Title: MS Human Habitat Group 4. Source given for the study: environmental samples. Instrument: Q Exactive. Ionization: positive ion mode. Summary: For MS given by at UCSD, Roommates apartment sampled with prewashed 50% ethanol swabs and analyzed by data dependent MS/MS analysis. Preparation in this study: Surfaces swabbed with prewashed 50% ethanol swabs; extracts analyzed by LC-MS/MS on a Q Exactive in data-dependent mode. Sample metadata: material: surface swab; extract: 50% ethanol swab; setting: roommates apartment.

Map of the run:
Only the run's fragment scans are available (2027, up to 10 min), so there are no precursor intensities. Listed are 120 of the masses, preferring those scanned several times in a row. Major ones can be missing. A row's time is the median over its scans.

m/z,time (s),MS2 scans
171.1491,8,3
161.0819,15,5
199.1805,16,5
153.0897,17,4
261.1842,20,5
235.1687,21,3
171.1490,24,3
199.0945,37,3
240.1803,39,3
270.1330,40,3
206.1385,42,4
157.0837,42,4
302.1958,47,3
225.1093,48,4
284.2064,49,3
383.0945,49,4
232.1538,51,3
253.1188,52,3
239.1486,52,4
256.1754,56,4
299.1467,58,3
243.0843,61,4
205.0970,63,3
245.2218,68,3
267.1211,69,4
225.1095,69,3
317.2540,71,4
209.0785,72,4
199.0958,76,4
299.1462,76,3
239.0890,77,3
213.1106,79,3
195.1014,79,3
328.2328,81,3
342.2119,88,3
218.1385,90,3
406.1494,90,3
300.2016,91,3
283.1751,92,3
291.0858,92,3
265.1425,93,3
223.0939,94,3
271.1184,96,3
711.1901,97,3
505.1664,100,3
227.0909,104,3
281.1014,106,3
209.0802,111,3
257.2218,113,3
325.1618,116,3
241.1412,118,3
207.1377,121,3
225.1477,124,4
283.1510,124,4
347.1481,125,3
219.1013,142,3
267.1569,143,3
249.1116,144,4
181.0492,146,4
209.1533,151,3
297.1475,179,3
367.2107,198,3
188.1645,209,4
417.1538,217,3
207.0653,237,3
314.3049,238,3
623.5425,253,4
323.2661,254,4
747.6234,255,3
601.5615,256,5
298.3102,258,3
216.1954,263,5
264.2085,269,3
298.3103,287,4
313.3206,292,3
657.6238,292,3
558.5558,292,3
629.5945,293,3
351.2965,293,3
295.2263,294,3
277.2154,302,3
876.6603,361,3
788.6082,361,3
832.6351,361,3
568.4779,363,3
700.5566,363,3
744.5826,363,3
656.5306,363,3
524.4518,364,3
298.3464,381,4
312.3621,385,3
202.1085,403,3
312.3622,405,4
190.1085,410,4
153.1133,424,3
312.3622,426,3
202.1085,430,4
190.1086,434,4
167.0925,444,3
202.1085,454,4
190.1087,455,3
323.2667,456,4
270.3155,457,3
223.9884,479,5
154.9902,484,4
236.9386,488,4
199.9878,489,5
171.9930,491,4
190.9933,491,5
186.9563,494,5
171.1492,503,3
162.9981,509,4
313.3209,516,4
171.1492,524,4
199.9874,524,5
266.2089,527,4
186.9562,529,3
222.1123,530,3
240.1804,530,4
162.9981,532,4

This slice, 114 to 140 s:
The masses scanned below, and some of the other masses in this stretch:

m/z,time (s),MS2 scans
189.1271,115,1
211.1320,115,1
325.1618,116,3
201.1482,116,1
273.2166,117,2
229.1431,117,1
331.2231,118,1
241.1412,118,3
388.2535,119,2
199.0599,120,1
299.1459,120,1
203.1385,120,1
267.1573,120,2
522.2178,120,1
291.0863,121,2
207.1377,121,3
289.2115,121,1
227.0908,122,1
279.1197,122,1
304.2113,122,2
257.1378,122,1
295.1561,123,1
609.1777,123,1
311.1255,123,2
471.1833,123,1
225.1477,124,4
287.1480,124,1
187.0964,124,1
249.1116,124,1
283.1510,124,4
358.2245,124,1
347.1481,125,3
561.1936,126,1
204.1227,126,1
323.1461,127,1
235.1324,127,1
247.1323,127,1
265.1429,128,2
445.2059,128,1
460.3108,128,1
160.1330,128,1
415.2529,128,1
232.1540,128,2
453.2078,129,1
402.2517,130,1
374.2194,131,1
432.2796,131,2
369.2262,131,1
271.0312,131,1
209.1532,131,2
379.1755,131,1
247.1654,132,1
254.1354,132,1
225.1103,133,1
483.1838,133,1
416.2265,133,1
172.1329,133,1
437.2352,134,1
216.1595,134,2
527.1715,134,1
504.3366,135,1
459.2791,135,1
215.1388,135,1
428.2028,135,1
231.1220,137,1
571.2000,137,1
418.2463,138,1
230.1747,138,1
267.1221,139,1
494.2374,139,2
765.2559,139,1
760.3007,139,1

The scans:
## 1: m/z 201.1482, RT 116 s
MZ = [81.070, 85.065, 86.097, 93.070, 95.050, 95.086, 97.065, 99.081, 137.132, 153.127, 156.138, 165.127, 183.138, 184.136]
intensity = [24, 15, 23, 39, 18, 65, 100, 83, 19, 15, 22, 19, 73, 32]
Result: Neutral losses: H2O to 183.138, 2 H2O to 165.127, CH2O2 + H2O to 137.132. Small ions: 156.138 C9H18NO+, 99.081 C6H11O+, 97.065 C6H9O+, 95.086 C7H11+, 81.070 C6H9+.

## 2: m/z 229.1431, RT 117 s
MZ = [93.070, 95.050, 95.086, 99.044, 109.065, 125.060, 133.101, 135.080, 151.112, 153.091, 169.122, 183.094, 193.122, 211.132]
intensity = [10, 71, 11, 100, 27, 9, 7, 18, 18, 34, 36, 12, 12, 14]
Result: Peaks explained: 169.122 C10H17O2+, 153.091 C9H13O2+, 99.044 C5H7O2+, 95.050 C6H7O+. Ion C12H21O4+, likely [M+H]+ of C12H20O4; structure open.

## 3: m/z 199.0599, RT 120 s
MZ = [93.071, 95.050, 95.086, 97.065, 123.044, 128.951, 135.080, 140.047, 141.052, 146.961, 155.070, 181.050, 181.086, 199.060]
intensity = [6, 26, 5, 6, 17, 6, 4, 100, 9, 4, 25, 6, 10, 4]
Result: Neutral losses: CO2 (carbon dioxide) to 155.070. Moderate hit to Syringic acid, COc1cc(C(=O)O)cc(OC)c1O; C9H10O5 as [M+H]+. The formula is firmer than the structure.

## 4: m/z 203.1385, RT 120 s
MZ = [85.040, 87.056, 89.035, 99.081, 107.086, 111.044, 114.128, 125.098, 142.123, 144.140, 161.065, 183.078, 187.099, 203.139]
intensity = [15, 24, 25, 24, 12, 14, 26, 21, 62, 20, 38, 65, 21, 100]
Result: Fragment formulas: 142.123 C8H16NO+, 114.128 C7H16N+, 99.081 C6H11O+, 89.035 C2H5N2O2+, 87.056 C3H7N2O+, 85.040 C3H5N2O+. Ion formula C9H19N2O3+; adduct and structure open.

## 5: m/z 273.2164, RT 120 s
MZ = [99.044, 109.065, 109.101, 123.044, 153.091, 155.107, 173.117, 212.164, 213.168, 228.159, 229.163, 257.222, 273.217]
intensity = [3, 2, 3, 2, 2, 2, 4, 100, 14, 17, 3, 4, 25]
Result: Neutral losses: C2H7N to 228.159. Ion C14H29N2O3+, likely [M+H]+ of C14H28N2O3; structure open. A better scan would help confirm this.
Structure candidates for C14H28N2O3 [M+H]+, most likely first:
  9-[3-(dimethylamino)propylamino]-9-oxononanoic acid, CN(C)CCCNC(=O)CCCCCCCC(=O)O (0.37)
  none of these (0.63)

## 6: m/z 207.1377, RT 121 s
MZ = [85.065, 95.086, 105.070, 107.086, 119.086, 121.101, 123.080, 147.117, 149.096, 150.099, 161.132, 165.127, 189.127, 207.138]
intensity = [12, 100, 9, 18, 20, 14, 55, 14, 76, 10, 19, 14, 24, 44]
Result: Peaks explained: 149.096 C10H13O+, 95.086 C7H11+. Ion formula C13H19O2+; adduct and structure open.

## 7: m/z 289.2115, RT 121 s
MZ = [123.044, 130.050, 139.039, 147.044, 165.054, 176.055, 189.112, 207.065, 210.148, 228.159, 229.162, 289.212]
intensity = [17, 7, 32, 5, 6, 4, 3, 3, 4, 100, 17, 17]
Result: Assigned product ions: 228.159 C12H22NO3+, 139.039 C7H7O3+. Tentative composition C14H29N2O4+.
Structure candidates for C14H28N2O4 [M+H]+, most likely first:
  C[N+](C)([O-])CCCNC(=O)CCCCCCCC(=O)O (in silico) (0.16)
  none of these (0.84)

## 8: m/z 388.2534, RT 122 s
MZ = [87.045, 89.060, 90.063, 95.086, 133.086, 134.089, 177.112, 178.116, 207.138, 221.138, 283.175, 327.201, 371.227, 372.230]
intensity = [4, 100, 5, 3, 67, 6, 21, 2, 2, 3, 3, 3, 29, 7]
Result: Assigned product ions: 371.227 C16H35O9+, 133.086 C6H13O3+, 89.060 C4H9O2+. Best structure, with high confidence: Octaethylene glycol, OCCOCCOCCOCCOCCOCCOCCOCCO (C16H34O9, [M+NH4]+).
Structure candidates for C16H34O9 [M+NH4]+, most likely first:
  Octaethylene glycol, OCCOCCOCCOCCOCCOCCOCCOCCO (0.90)
  none of these (0.10)

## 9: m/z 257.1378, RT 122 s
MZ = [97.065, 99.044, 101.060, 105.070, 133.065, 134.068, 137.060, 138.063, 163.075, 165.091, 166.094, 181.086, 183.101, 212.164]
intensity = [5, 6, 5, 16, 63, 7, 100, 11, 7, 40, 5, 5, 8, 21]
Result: Fragment formulas: 165.091 C10H13O2+, 137.060 C8H9O2+, 133.065 C9H9O+. Ion C13H21O5+, likely [M+H]+ of C13H20O5; structure open.
Structure candidates for C13H20O5 [M+H]+, most likely first:
  2-[4-(3-Hydroxypropyl)-2-methoxyphenoxy]-1,3-propanediol, COc1cc(CCCO)ccc1OC(CO)CO (0.18)
  none of these (0.82)

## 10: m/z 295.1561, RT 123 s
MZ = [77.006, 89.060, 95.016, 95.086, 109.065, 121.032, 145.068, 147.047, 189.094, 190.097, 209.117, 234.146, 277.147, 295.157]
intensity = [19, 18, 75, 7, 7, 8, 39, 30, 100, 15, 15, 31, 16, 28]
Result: Neutral losses: H2O to 277.147. Formula candidates: C13H27O5S+, score 0.76. If right, neutral C13H26O5S, [M+H]+. Assuming C13H27O5S+: fragment formulas: 189.094 C9H17O2S+, 95.016 C2H7O2S+.

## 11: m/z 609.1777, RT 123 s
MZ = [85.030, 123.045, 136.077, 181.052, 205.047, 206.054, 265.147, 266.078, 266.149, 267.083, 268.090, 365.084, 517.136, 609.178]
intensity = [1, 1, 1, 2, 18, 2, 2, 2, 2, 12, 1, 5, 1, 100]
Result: Peaks explained: 365.084 C15H18NaO9+, 267.083 C11H16NaO6+, 205.047 C9H10NaO4+. Ion C26H34NaO15+, likely [M+Na]+ of C26H34O15; structure open.
Structure candidates for C26H34O15 [M+Na]+, most likely first:
  COc1cc(C(=O)OCC2OC(OC(CO)C(O)c3cc(OC)c(O)c(OC)c3)C(O)C(O)C2O)cc(OC)c1O (0.31)
  COc1cc(C(=O)OCC2OC(Oc3c(OC)cc(C(O)C(O)CO)cc3OC)C(O)C(O)C2O)cc(OC)c1O (in silico) (0.11)
  none of these (0.58)

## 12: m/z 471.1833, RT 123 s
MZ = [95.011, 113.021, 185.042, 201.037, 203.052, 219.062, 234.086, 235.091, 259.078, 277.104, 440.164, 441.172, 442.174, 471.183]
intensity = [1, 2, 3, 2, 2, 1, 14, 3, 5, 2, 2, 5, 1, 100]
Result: Assigned product ions: 441.172 C19H30NaO10+, 259.078 C9H16NaO7+. Ion C20H32NaO11+, likely [M+Na]+ of C20H32O11; structure open. Class: Benzene and substituted derivatives.
Structure candidates for C20H32O11 [M+Na]+, most likely first:
  COc1cc(CCCO)cc(OC)c1OC(CO)COC1OC(CO)C(O)C(O)C1O (in silico) (0.19)
  COc1cc(OC(CO)COC2OC(CO)C(O)C(O)C2O)c(OC)cc1CCCO (0.13)
  none of these (0.68)

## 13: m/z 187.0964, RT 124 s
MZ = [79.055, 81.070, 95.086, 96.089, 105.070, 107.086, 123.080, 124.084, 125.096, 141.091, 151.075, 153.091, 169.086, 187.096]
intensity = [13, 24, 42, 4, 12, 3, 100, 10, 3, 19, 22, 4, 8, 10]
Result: Peaks explained: 151.075 C9H11O2+, 141.091 C8H13O2+, 123.080 C8H11O+, 95.086 C7H11+, 81.070 C6H9+, 79.055 C6H7+. Ion formula C9H15O4+; adduct and structure open.

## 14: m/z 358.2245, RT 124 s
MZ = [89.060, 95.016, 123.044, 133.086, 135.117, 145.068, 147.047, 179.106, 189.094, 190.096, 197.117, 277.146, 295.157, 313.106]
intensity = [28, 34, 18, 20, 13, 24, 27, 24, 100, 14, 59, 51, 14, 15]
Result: Small ions: 135.117 C10H15+, 133.086 C6H13O3+, 123.044 C7H7O2+, 89.060 C4H9O2+. Commonly read as 133.086 (polyethylene glycol unit), 89.060 (polyethylene glycol unit), though other structures fit.

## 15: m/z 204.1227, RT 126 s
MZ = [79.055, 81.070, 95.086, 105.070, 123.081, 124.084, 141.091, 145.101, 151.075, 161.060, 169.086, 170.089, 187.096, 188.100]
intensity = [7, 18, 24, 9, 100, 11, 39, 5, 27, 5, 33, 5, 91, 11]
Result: Peaks explained: 187.096 C9H15O4+, 169.086 C9H13O3+, 151.075 C9H11O2+, 141.091 C8H13O2+, 123.081 C8H11O+, 95.086 C7H11+. Ion formula C9H18NO4+; adduct and structure open.

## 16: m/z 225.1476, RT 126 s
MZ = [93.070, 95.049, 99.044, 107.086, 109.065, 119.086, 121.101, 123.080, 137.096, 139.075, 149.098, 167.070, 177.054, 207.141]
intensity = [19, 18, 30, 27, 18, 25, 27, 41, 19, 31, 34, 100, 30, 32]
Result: Assigned ions: 167.070 C9H11O3+, 139.075 C8H11O2+, 123.080 C8H11O+, 121.101 C9H13+, 107.086 C8H11+, 99.044 C5H7O2+. Ion C13H21O3+, likely [M+H]+ of C13H20O3; structure open.

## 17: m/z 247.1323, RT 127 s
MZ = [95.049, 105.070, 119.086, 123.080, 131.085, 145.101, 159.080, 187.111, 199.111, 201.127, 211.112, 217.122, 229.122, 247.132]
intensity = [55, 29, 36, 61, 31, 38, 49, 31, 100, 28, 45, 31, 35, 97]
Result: Peaks explained: 211.112 C15H15O+, 199.111 C14H15O+, 159.080 C11H11O+, 145.101 C11H13+, 123.080 C8H11O+, 95.049 C6H7O+. Ion formula C15H19O3+; adduct and structure open.

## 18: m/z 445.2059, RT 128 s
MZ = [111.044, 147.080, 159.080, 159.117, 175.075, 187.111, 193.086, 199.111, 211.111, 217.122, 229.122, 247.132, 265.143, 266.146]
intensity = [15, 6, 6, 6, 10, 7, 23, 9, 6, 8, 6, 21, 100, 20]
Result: Neutral losses: C6H12O6 (a hexose) to 265.143. C21H32O10, [M+H]+, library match (level 2). SMILES CC(C=CC1(O)C2(C)COC1(C)CC(OC1OC(CO)C(O)C(O)C1O)C2)=CC(=O)O A positional isomer or stereoisomer could give the same spectrum.

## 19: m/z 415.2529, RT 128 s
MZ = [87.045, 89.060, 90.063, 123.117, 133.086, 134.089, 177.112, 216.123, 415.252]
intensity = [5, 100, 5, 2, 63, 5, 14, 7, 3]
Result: Assigned ions: 177.112 C8H17O4+, 133.086 C6H13O3+, 89.060 C4H9O2+, 87.045 C4H7O2+. Level 3: C18H38O10 | [M+H]+ | Nonaethylene glycol or isomer | OCCOCCOCCOCCOCCOCCOCCOCCOCCO

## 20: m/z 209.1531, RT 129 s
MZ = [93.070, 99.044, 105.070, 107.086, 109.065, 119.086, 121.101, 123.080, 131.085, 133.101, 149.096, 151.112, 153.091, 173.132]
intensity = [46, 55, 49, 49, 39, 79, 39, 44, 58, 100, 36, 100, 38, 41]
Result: Fragments: 151.112 C10H15O+, 133.101 C10H13+, 131.085 C10H11+, 119.086 C9H11+, 107.086 C8H11+, 99.044 C5H7O2+. Ion formula C13H21O2+; adduct and structure open.

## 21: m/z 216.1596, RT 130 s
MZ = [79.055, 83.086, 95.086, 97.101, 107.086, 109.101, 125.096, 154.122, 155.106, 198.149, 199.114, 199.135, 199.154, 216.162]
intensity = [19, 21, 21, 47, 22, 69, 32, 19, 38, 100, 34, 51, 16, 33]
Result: Assigned ions: 198.149 C11H20NO2+, 155.106 C9H15O2+, 125.096 C8H13O+, 109.101 C8H13+, 107.086 C8H11+, 97.101 C7H13+. Ion formula C11H22NO3+; adduct and structure open.

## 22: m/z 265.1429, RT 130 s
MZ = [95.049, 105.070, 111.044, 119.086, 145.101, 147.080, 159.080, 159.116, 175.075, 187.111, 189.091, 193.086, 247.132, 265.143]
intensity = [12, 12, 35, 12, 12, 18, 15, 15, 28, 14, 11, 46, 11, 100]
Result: Fragment formulas: 193.086 C11H13O3+, 175.075 C11H11O2+, 111.044 C6H7O2+. Ion formula C15H21O4+; adduct and structure open.

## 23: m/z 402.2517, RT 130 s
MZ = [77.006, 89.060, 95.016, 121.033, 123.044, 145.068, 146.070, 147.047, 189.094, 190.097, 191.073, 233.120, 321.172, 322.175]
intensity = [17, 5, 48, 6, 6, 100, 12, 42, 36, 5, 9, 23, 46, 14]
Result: Small ions: 123.044 C7H7O2+, 89.060 C4H9O2+.

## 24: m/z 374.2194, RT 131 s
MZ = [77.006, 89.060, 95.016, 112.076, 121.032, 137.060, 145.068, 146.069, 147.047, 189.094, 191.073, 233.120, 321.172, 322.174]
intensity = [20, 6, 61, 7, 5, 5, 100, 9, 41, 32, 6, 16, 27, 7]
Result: Small ions: 112.076 C6H10NO+, 89.060 C4H9O2+.

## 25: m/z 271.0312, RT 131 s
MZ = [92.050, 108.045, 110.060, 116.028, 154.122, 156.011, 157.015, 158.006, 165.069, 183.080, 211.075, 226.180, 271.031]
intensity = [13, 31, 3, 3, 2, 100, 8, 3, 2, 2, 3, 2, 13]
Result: Assigned ions: 156.011 C6H6NO2S+, 108.045 C6H6NO+. sulfamethizole, C9H10N4O2S2, [M+H]+, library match (level 2). SMILES c1cc(N)ccc1S(=O)(=O)Nc1nnc(C)s1

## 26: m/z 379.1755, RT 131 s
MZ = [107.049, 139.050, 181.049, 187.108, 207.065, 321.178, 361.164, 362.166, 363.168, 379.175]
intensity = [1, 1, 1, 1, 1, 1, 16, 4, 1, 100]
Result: Neutral losses: H2O to 361.164.

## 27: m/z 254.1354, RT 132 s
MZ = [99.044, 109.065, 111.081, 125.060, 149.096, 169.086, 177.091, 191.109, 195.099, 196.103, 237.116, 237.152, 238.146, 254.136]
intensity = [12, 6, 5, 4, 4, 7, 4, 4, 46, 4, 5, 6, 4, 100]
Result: Small ions: 111.081 C7H11O+, 99.044 C5H7O2+.

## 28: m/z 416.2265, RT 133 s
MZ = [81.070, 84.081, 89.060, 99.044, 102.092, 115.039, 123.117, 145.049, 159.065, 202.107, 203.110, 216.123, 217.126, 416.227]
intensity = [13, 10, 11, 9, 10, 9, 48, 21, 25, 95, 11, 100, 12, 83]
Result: Fragments: 216.123 C10H18NO4+, 202.107 C9H16NO4+, 159.065 C7H11O4+, 145.049 C6H9O4+, 123.117 C9H15+, 81.070 C6H9+. Ion C20H34NO8+, likely [M+H]+ of C20H33NO8; structure open.

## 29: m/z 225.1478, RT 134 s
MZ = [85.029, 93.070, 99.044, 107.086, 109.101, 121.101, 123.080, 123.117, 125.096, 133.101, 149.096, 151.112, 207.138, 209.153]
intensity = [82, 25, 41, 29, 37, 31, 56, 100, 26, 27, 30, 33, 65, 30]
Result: Peaks explained: 207.138 C13H19O2+, 123.117 C9H15+, 123.080 C8H11O+, 109.101 C8H13+, 99.044 C5H7O2+, 85.029 C4H5O2+. Ion formula C13H21O3+; adduct and structure open.

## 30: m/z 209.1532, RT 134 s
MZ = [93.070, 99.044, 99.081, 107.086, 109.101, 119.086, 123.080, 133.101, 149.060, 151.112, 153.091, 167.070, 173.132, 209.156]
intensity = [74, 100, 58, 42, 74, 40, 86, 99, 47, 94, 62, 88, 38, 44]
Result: Assigned ions: 133.101 C10H13+, 99.044 C5H7O2+. The ion is best explained as C13H21O2+.

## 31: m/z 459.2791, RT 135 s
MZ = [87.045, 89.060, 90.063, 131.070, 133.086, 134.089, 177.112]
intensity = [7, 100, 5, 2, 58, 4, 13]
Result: Assigned ions: 133.086 C6H13O3+, 89.060 C4H9O2+. [M+H]+ of C20H42O11. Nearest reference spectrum decaethylene glycol, C(COCCOCCO)OCCOCCOCCOCCOCCOCCOCCO; the fit is partial, so an isomer is as likely.

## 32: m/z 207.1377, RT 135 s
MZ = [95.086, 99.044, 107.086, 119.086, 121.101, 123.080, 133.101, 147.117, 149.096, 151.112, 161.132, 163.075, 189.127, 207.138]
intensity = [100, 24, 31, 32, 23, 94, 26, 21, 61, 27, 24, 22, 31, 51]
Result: Elutes with scan 16, and the two masses fit one molecule, C13H20O3, as [M+H]+ there and [M+H-H2O]+ here. So this ion is probably C13H19O2+.

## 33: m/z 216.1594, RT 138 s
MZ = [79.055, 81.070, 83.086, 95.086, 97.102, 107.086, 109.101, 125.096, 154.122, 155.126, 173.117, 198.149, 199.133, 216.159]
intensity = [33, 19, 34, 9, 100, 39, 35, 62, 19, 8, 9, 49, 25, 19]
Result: Fragment formulas: 198.149 C11H20NO2+, 125.096 C8H13O+, 97.102 C7H13+. Ion formula C11H22NO3+; adduct and structure open.

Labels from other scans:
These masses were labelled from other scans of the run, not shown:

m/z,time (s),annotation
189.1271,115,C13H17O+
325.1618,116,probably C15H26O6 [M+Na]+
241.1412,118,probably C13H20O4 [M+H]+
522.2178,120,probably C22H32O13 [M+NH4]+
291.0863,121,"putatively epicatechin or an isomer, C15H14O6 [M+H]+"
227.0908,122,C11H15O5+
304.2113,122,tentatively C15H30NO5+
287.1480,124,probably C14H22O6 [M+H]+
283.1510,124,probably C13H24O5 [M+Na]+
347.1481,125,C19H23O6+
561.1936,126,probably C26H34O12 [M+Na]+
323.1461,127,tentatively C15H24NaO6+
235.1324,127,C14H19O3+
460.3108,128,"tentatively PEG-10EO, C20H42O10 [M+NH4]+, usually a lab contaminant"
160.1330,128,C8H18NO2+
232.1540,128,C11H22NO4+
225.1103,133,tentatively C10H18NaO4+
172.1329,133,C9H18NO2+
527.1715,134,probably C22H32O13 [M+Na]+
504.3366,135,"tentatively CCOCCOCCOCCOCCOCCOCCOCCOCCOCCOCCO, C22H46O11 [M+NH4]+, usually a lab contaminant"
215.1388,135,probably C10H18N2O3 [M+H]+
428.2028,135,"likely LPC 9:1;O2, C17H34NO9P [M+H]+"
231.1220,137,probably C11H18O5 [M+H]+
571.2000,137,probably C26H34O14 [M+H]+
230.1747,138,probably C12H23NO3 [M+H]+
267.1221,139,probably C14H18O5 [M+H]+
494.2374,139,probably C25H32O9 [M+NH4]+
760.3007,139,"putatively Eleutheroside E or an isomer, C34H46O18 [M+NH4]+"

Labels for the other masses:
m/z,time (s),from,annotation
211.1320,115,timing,probably [M+H-H2O]+ of the molecule that gives 229.1431 (C12H20O4)
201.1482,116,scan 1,not assigned
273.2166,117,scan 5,probably C14H28N2O3 [M+H]+
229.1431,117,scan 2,probably C12H20O4 [M+H]+
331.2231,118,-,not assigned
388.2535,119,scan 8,"Octaethylene glycol, C16H34O9 [M+NH4]+, usually a lab contaminant"
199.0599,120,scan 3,"tentatively Syringic acid or an isomer, C9H10O5 [M+H]+"
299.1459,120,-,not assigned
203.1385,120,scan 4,probably C9H19N2O3+
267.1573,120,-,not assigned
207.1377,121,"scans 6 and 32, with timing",probably [M+H-H2O]+ of the molecule that gives 225.1477 (C13H20O3)
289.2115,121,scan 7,tentatively C14H29N2O4+
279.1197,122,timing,probably [M+Na]+ of the molecule that gives 257.1378 (C13H20O5)
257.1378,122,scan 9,probably C13H20O5 [M+H]+
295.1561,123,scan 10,not assigned
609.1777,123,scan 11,probably C26H34O15 [M+Na]+
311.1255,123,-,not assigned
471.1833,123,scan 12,probably C20H32O11 [M+Na]+
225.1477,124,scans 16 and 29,probably C13H20O3 [M+H]+
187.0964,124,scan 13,C9H15O4+
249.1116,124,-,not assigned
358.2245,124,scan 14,not assigned
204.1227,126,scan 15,C9H18NO4+
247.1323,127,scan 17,C15H19O3+
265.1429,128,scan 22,C15H21O4+
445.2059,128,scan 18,"putatively CC(C=CC1(O)C2(C)COC1(C)CC(OC1OC(CO)C(O)C(O)C1O)C2)=CC(=O)O or an isomer, C21H32O10 [M+H]+"
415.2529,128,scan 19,"tentatively Nonaethylene glycol or an isomer, C18H38O10 [M+H]+, usually a lab contaminant"
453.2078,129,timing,"probably [M+K]+ of the molecule that gives 415.2529 (tentatively Nonaethylene glycol or an isomer), usually a lab contaminant"
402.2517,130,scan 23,not assigned
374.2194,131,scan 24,not assigned
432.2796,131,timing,"probably [M+NH4]+ of the molecule that gives 415.2529 (tentatively Nonaethylene glycol or an isomer), usually a lab contaminant"
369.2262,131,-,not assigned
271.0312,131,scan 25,"putatively sulfamethizole, C9H10N4O2S2 [M+H]+, often an added standard"
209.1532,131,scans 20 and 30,C13H21O2+
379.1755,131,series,"probably an ethoxylated polymer, one of a series with steps of C2H4O"
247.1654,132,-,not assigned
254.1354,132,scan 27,not assigned
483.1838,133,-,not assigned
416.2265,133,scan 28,probably C20H33NO8 [M+H]+
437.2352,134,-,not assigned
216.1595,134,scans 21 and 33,C11H22NO3+
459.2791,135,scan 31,"tentatively decaethylene glycol or an isomer, C20H42O11 [M+H]+, usually a lab contaminant"
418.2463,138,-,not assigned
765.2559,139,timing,probably [M+Na]+ of the molecule that gives 760.3007 (putatively Eleutheroside E or an isomer)

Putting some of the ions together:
- At 117 s, 2 masses probably come from one molecule, C12H20O4: 229.1431 [M+H]+ and 211.1320 [M+H-H2O]+.
- At 122 s, 2 masses probably come from one molecule, C13H20O5: 257.1378 [M+H]+ and 279.1197 [M+Na]+.
- At 124 s, 2 masses probably come from one molecule, C13H20O3: 225.1477 [M+H]+ and 207.1377 [M+H-H2O]+.
- At 128 s, 3 masses probably come from one molecule, tentatively Nonaethylene glycol or an isomer (C18H38O10), usually a lab contaminant: 415.2529 [M+H]+, 432.2796 [M+NH4]+ and 453.2078 [M+K]+.
- At 139 s, 2 masses probably come from one molecule, putatively Eleutheroside E or an isomer (C34H46O18): 760.3007 [M+NH4]+ and 765.2559 [M+Na]+.